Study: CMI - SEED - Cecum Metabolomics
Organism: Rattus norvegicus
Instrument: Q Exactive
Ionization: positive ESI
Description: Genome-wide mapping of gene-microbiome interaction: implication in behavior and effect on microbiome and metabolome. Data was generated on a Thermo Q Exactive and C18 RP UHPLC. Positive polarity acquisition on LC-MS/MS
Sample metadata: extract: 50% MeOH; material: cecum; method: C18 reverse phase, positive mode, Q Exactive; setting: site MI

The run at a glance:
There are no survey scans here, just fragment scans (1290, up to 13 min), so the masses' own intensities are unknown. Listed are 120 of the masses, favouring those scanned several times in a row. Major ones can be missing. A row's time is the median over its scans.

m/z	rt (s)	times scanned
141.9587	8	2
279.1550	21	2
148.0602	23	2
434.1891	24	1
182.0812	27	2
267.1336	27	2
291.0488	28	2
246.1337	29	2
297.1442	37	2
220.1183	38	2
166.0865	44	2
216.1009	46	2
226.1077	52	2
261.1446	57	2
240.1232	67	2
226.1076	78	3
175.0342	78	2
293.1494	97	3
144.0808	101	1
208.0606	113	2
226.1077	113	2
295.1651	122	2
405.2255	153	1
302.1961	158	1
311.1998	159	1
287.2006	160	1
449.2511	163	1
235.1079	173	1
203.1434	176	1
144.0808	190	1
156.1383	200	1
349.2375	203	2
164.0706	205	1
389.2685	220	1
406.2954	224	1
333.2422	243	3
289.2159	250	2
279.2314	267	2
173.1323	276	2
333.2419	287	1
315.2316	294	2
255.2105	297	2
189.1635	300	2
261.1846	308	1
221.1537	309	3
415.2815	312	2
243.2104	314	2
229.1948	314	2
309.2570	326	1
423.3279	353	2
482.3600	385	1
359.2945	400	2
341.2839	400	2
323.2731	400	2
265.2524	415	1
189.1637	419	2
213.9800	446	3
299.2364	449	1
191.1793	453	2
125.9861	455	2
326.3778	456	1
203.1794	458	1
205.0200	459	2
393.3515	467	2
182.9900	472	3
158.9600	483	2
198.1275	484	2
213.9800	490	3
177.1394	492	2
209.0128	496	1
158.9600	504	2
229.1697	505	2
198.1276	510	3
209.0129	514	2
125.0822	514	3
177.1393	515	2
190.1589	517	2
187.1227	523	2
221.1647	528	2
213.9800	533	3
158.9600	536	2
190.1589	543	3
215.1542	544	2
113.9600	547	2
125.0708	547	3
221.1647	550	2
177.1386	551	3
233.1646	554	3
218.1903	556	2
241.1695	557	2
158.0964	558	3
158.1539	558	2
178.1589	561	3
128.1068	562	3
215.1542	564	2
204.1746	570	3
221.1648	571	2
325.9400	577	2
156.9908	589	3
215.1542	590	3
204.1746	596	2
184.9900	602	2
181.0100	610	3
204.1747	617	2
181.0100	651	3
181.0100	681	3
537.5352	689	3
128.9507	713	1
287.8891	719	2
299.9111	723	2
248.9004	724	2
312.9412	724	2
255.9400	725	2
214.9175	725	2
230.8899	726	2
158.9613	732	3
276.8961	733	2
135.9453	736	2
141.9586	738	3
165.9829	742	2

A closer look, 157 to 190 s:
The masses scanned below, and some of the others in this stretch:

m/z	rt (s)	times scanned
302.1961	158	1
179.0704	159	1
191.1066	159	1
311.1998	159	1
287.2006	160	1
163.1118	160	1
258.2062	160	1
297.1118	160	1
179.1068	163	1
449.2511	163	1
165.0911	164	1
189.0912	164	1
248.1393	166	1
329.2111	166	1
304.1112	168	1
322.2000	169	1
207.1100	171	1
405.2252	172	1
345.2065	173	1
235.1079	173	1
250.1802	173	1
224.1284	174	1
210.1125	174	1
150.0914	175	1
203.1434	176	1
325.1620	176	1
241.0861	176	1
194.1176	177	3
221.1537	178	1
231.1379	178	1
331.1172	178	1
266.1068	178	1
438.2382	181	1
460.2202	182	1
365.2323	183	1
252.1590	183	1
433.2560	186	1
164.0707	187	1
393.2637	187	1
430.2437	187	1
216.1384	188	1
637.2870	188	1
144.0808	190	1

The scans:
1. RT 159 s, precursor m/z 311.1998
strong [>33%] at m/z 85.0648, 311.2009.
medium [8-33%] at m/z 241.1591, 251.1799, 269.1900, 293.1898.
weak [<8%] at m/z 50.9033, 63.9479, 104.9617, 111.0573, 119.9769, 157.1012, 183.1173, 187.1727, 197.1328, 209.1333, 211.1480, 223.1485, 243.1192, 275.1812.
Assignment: Ion formula C21H27O2+; adduct and structure open. Estimated probability 0.99.
Peak assignments: m/z 311.2009 precursor; m/z 293.1898 C21H25O+ (loss of H2O); m/z 269.1900 C19H25O+ (loss of C2H2O); m/z 251.1799 C19H23+ (loss of C2H4O2); m/z 241.1591 C17H21O+ (loss of C4H6O); m/z 223.1485 C17H19+ (loss of C4H8O2); m/z 211.1480 C16H19+; m/z 209.1333 C16H17+; m/z 197.1328 C15H17+; m/z 183.1173 C14H15+; m/z 157.1012 C12H13+; m/z 85.0648 C5H9O+

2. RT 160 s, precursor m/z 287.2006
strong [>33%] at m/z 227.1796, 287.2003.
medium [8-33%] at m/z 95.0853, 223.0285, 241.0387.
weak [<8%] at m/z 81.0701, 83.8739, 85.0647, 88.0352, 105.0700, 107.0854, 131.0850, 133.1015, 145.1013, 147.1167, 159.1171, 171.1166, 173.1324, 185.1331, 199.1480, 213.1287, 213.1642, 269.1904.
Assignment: Ion formula C19H27O2+; adduct and structure open. Estimated probability 0.99.
Peak assignments: m/z 287.2003 precursor; m/z 269.1904 C19H25O+ (loss of H2O); m/z 227.1796 C17H23+ (loss of C2H4O2); m/z 213.1642 C16H21+ (loss of C3H6O2); m/z 199.1480 C15H19+ (loss of C4H8O2); m/z 185.1331 C14H17+; m/z 173.1324 C13H17+; m/z 171.1166 C13H15+; m/z 159.1171 C12H15+; m/z 147.1167 C11H15+; m/z 145.1013 C11H13+; m/z 133.1015 C10H13+; m/z 131.0850 C10H11+; m/z 107.0854 C8H11+; m/z 105.0700 C8H9+; m/z 95.0853 C7H11+; m/z 85.0647 C5H9O+; m/z 81.0701 C6H9+

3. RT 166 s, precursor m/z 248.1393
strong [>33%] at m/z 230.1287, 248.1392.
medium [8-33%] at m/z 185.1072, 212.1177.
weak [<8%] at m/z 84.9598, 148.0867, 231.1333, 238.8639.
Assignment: C13H18N3O2+; most likely C13H17N3O2 as [M+H]+. No structure assigned. Estimated probability 0.72.
Peak assignments: m/z 248.1392 precursor; m/z 230.1287 C13H16N3O+ (loss of H2O); m/z 212.1177 C13H14N3+ (loss of 2 H2O); m/z 185.1072 C12H13N2+ (loss of CH5NO2); m/z 148.0867 C8H10N3+
Ranked candidates for C13H17N3O2 [M+H]+: OC12ONC(c3ccccn3)C1N1CCC2CC1 6%; 5-[(3-cyano-4,6-dimethyl-2-pyridinyl)amino]pentanoic acid, Cc1cc(C)c(C#N)c(NCCCCC(=O)O)n1 4%; not listed 90%

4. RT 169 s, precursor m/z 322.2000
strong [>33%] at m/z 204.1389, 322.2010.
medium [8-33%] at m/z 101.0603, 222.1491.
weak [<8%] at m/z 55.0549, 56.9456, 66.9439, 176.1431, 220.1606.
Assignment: Ion formula C18H28NO4+; adduct and structure open. Estimated probability 1.00.
Peak assignments: m/z 322.2010 precursor; m/z 222.1491 C13H20NO2+; m/z 204.1389 C13H18NO+; m/z 176.1431 C12H18N+; m/z 101.0603 C5H9O2+; m/z 55.0549 C4H7+

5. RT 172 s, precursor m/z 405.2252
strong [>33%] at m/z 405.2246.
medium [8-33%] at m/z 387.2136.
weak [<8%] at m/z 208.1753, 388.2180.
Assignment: Ion formula C21H34NaO6+; adduct and structure open. Estimated probability 0.92.
Peak assignments: m/z 405.2246 precursor; m/z 387.2136 C21H32NaO5+ (loss of H2O)
Ranked candidates for C21H34O6 [M+Na]+: Bicycloalternarene B, CC(=CCCC(C)(O)C1CC2=C(CCC(O)C2=O)O1)CCC(O)C(C)(C)O 22%; Bicycloalternarene A, CC(C)=CCCC(C)(O)C(O)CCC(C)(O)C1CC2=C(CCC(O)C2=O)O1 8%; not listed 70%

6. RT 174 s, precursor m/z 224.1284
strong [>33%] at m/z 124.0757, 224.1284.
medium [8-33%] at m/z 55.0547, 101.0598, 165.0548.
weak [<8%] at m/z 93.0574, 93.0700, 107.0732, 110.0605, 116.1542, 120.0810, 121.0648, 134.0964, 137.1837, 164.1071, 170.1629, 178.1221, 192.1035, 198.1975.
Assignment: Ion formula C12H18NO3+; adduct and structure open. Estimated probability 1.00.
Peak assignments: m/z 224.1284 precursor; m/z 178.1221 C11H16NO+ (loss of CH2O2); m/z 165.0548 C9H9O3+ (loss of C3H9N); m/z 164.1071 C10H14NO+ (loss of C2H4O2); m/z 134.0964 C9H12N+ (loss of C3H6O3); m/z 124.0757 C7H10NO+; m/z 121.0648 C8H9O+; m/z 120.0810 C8H10N+; m/z 110.0605 C6H8NO+; m/z 101.0598 C5H9O2+; m/z 93.0700 C7H9+; m/z 55.0547 C4H7+

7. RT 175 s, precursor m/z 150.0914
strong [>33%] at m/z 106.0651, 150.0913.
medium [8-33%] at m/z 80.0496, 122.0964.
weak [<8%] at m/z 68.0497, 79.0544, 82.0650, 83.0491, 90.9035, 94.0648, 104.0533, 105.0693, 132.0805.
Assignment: Ion formula C9H12NO+; adduct and structure open. Estimated probability 1.00.
Peak assignments: m/z 150.0913 precursor; m/z 132.0805 C9H10N+ (loss of H2O); m/z 122.0964 C8H12N+ (loss of CO); m/z 106.0651 C7H8N+ (loss of C2H4O); m/z 105.0693 C8H9+ (loss of CH3NO); m/z 83.0491 C5H7O+ (loss of C4H5N); m/z 80.0496 C5H6N+ (loss of C4H6O); m/z 68.0497 C4H6N+ (loss of C5H6O)

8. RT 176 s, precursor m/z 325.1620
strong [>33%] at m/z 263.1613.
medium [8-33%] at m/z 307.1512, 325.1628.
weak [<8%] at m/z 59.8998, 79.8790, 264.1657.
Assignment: C15H26NaO6+; most likely C15H26O6 as [M+Na]+. No structure assigned. Estimated probability 0.99.
Peak assignments: m/z 325.1628 precursor; m/z 307.1512 C15H24NaO5+ (loss of H2O); m/z 263.1613 C14H24NaO3+ (loss of CH2O3)

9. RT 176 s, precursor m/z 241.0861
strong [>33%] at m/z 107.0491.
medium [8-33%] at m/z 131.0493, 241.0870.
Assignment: C15H13O3+; most likely C15H12O3 as [M+H]+. No structure assigned. Estimated probability 0.90.
Peak assignments: m/z 241.0870 precursor; m/z 131.0493 C9H7O+; m/z 107.0491 C7H7O+
Ranked candidates: Phenoxodiol, Oc1ccc(C2=Cc3ccc(O)cc3OC2)cc1 as [M+H]+ 13%; 6a,11a-dihydro-6H-[1]benzofuro[3,2-c]chromen-3-ol, Oc1ccc2c(c1)OCC1c3ccccc3OC21 as [M+H]+ 8%; 2-[(4-hydroxyphenyl)methyl]-1-benzofuran-6-ol, Oc1ccc(Cc2cc3ccc(O)cc3o2)cc1 as [M+H]+ 4%; tetrahydrodaidzein, Oc1ccc(C2COc3cc(O)ccc3C2O)cc1 as [M+H-H2O]+ 3%; not listed 72%

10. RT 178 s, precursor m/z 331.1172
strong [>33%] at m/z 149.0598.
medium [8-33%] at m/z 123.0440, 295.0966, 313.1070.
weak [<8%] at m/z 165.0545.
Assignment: C18H19O6+; most likely C18H18O6 as [M+H]+. No structure assigned. Estimated probability 0.99. Likely class: Furanoid lignans.
Peak assignments: m/z 313.1070 C18H17O5+ (loss of H2O); m/z 295.0966 C18H15O4+ (loss of 2 H2O); m/z 165.0545 C9H9O3+; m/z 149.0598 C9H9O2+; m/z 123.0440 C7H7O2+
Ranked candidates for C18H18O6 [M+H]+: 3,4-bis[(3,4-dihydroxyphenyl)methyl]oxolan-2-one, O=C1OCC(Cc2ccc(O)c(O)c2)C1Cc1ccc(O)c(O)c1 13%; O=C1OCC(Cc2cc(O)cc(O)c2)C1Cc1cc(O)cc(O)c1 (in silico) 6%; not listed 81%

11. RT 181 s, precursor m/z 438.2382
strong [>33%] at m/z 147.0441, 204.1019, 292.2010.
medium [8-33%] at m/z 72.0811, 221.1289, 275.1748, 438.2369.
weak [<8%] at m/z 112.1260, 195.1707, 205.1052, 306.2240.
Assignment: Level 3: C25H31N3O4 | [M+H]+ | Dicoumaroyl Spermidine or isomer | C(=O)(C=Cc1ccc(O)cc1)NCCCNCCCCNC(=O)C=Cc1ccc(O)cc1.
Peak assignments: m/z 438.2369 precursor; m/z 292.2010 C16H26N3O2+; m/z 275.1748 C16H23N2O2+; m/z 221.1289 C12H17N2O2+; m/z 204.1019 C12H14NO2+; m/z 147.0441 C9H7O2+; m/z 72.0811 C4H10N+

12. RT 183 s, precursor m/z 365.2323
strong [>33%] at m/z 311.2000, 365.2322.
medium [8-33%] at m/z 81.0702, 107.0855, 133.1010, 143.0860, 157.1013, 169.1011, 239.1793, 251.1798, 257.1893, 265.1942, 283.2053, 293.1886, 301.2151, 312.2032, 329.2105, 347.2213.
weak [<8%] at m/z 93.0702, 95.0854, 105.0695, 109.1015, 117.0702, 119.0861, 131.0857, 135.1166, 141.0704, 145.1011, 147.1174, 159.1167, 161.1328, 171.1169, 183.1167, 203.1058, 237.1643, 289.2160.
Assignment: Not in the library, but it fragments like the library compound (CC(CCC(=O)O)C1CCC2C3C(=O)C(O)C4CC(O)CCC4(C)C3CCC12C) offset by -42.0470 = -C3H6. Likely C21H32O5, observed as [M+H]+. The link is tentative.
Peak assignments: m/z 365.2322 precursor; m/z 347.2213 C21H31O4+ (loss of H2O); m/z 329.2105 C21H29O3+ (loss of 2 H2O); m/z 311.2000 C21H27O2+ (loss of 3 H2O); m/z 301.2151 C20H29O2+ (loss of CH2O2 + H2O); m/z 283.2053 C20H27O+; m/z 265.1942 C20H25+; m/z 251.1798 C19H23+; m/z 239.1793 C18H23+; m/z 183.1167 C14H15+; m/z 171.1169 C13H15+; m/z 169.1011 C13H13+; m/z 161.1328 C12H17+; m/z 159.1167 C12H15+; m/z 157.1013 C12H13+; m/z 147.1174 C11H15+; m/z 145.1011 C11H13+; m/z 143.0860 C11H11+; m/z 141.0704 C11H9+; m/z 135.1166 C10H15+; m/z 133.1010 C10H13+; m/z 131.0857 C10H11+; m/z 119.0861 C9H11+; m/z 117.0702 C9H9+; m/z 109.1015 C8H13+; m/z 107.0855 C8H11+; m/z 105.0695 C8H9+; m/z 95.0854 C7H11+; m/z 93.0702 C7H9+; m/z 81.0702 C6H9+

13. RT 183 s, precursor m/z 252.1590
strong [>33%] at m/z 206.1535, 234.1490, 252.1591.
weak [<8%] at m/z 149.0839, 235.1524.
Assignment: C14H22NO3+; most likely C14H21NO3 as [M+H]+. No structure assigned. Estimated probability 0.93.
Peak assignments: m/z 252.1591 precursor; m/z 234.1490 C14H20NO2+ (loss of H2O); m/z 206.1535 C13H20NO+ (loss of CH2O2)
Ranked candidates for C14H21NO3 [M+H]+: CC(C)CC(NCCc1ccc(O)cc1)C(=O)O 10%; 8-(5-hydroxy-6-methyl-2-pyridinyl)octanoic acid, Cc1nc(CCCCCCCC(=O)O)ccc1O 6%; 2-[(2-hydroxy-2-phenylethyl)amino]-4-methylpentanoic acid, CC(C)CC(NCC(O)c1ccccc1)C(=O)O 5%; not listed 79%

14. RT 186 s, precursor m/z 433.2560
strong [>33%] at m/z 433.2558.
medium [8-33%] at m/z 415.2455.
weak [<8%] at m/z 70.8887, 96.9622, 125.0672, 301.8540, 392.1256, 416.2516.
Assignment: Best ion formula, uncertain: C23H38NaO6+. Estimated probability 0.86.
Peak assignments: m/z 433.2558 precursor; m/z 415.2455 C23H36NaO5+ (loss of H2O)

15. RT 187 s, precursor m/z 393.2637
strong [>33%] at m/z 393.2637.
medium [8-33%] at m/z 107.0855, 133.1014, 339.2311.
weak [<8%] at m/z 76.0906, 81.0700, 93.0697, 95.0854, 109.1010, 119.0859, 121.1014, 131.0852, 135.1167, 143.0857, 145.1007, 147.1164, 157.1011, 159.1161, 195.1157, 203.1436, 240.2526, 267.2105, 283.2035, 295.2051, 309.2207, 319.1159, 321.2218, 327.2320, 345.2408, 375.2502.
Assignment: Ion formula C23H37O5+; adduct and structure open. Estimated probability 0.96.
Peak assignments: m/z 393.2637 precursor; m/z 339.2311 C23H31O2+ (loss of 3 H2O); m/z 327.2320 C22H31O2+; m/z 321.2218 C23H29O+; m/z 309.2207 C22H29O+; m/z 295.2051 C21H27O+; m/z 267.2105 C20H27+; m/z 203.1436 C14H19O+; m/z 159.1161 C12H15+; m/z 157.1011 C12H13+; m/z 147.1164 C11H15+; m/z 145.1007 C11H13+; m/z 143.0857 C11H11+; m/z 135.1167 C10H15+; m/z 133.1014 C10H13+; m/z 131.0852 C10H11+; m/z 121.1014 C9H13+; m/z 119.0859 C9H11+; m/z 109.1010 C8H13+; m/z 107.0855 C8H11+; m/z 95.0854 C7H11+; m/z 93.0697 C7H9+; m/z 81.0700 C6H9+

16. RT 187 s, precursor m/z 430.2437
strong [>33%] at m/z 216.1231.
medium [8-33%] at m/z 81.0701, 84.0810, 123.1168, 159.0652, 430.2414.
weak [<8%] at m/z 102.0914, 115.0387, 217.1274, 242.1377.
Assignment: Ion formula C21H36NO8+; adduct and structure open. Estimated probability 0.99.
Peak assignments: m/z 430.2414 precursor; m/z 216.1231 C10H18NO4+; m/z 159.0652 C7H11O4+; m/z 123.1168 C9H15+; m/z 115.0387 C5H7O3+; m/z 84.0810 C5H10N+; m/z 81.0701 C6H9+

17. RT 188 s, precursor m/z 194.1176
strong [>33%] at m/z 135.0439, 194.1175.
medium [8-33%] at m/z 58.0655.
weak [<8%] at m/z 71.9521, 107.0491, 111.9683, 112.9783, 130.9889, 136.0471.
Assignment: C11H16NO2+; most likely C11H16NO2 as [M]+. No structure assigned. Estimated probability 0.81.
Peak assignments: m/z 194.1175 precursor; m/z 135.0439 C8H7O2+ (loss of C3H9N); m/z 107.0491 C7H7O+ (loss of C4H9NO); m/z 58.0655 C3H8N+
Ranked candidates for C11H16NO2 [M]+: (4-carboxyphenyl)methyl-trimethylazanium, C[N+](C)(C)Cc1ccc(C(=O)O)cc1 48%; (3-carboxyphenyl)methyl-trimethylazanium, C[N+](C)(C)Cc1cccc(C(=O)O)c1 3%; not listed 49%

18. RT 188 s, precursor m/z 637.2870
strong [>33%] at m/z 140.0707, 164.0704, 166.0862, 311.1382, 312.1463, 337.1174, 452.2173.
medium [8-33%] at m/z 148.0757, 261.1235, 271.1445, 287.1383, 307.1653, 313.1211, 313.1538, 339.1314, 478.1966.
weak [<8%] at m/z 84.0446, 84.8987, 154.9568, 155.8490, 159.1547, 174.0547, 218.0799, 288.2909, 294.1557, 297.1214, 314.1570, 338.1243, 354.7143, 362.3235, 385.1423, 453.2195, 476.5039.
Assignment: Best ion formula, uncertain: C33H41N4O9+. This scan alone may not settle the call. Estimated probability 0.71.
Peak assignments: m/z 478.1966 C26H28N3O6+; m/z 452.2173 C25H30N3O5+; m/z 339.1314 C16H21NO7+•; m/z 338.1243 C16H20NO7+; m/z 337.1174 C19H17N2O4+; m/z 313.1538 C18H21N2O3+; m/z 312.1463 C18H20N2O3+•; m/z 311.1382 C18H19N2O3+; m/z 307.1653 C16H23N2O4+; m/z 294.1557 C12H24NO7+; m/z 287.1383 C16H19N2O3+; m/z 271.1445 C16H19N2O2+; m/z 261.1235 C14H17N2O3+; m/z 174.0547 C10H8NO2+; m/z 166.0862 C9H12NO2+; m/z 164.0704 C9H10NO2+; m/z 148.0757 C9H10NO+; m/z 140.0707 C7H10NO2+; m/z 84.0446 C4H6NO+

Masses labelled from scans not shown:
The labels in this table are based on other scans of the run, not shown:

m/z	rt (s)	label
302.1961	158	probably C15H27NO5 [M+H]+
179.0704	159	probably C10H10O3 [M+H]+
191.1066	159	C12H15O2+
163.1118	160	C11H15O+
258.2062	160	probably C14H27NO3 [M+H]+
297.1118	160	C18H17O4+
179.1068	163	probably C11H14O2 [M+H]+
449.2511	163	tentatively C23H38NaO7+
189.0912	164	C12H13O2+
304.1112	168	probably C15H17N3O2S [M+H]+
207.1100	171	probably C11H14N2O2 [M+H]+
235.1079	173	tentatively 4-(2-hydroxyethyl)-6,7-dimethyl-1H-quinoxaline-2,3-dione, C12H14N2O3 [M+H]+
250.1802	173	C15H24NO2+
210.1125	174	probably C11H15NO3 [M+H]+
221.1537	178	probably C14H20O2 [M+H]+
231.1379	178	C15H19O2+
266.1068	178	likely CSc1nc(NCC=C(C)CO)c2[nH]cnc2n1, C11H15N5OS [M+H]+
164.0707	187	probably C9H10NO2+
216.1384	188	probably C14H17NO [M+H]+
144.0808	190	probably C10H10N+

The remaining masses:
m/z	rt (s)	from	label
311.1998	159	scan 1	C21H27O2+
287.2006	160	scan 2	C19H27O2+
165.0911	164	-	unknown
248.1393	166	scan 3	probably C13H17N3O2 [M+H]+
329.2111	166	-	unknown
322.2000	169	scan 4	C18H28NO4+
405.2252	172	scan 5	C21H34NaO6+
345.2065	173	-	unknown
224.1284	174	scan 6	C12H18NO3+
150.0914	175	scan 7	C9H12NO+
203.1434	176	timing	probably [M+H-H2O]+ of the molecule that gives 221.1537 (C14H20O2)
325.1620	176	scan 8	probably C15H26O6 [M+Na]+
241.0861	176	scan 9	probably C15H12O3 [M+H]+
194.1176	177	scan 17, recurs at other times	probably C11H16NO2 [M]+ (perhaps background, or a peak's tail)
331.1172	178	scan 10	probably C18H18O6 [M+H]+
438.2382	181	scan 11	tentatively Dicoumaroyl Spermidine or an isomer, C25H31N3O4 [M+H]+
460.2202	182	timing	probably [M+Na]+ of the molecule that gives 438.2382 (tentatively Dicoumaroyl Spermidine or an isomer)
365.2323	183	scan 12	probably C21H32O5 [M+H]+
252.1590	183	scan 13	probably C14H21NO3 [M+H]+
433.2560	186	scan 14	tentatively C23H38NaO6+
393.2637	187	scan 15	C23H37O5+
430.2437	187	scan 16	C21H36NO8+
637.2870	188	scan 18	tentatively C33H41N4O9+

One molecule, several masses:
- At 178 s, 2 masses probably come from one molecule, C14H20O2: 221.1537 [M+H]+ and 203.1434 [M+H-H2O]+.
- At 181 s, 2 masses probably come from one molecule, tentatively Dicoumaroyl Spermidine or an isomer (C25H31N3O4): 438.2382 [M+H]+ and 460.2202 [M+Na]+.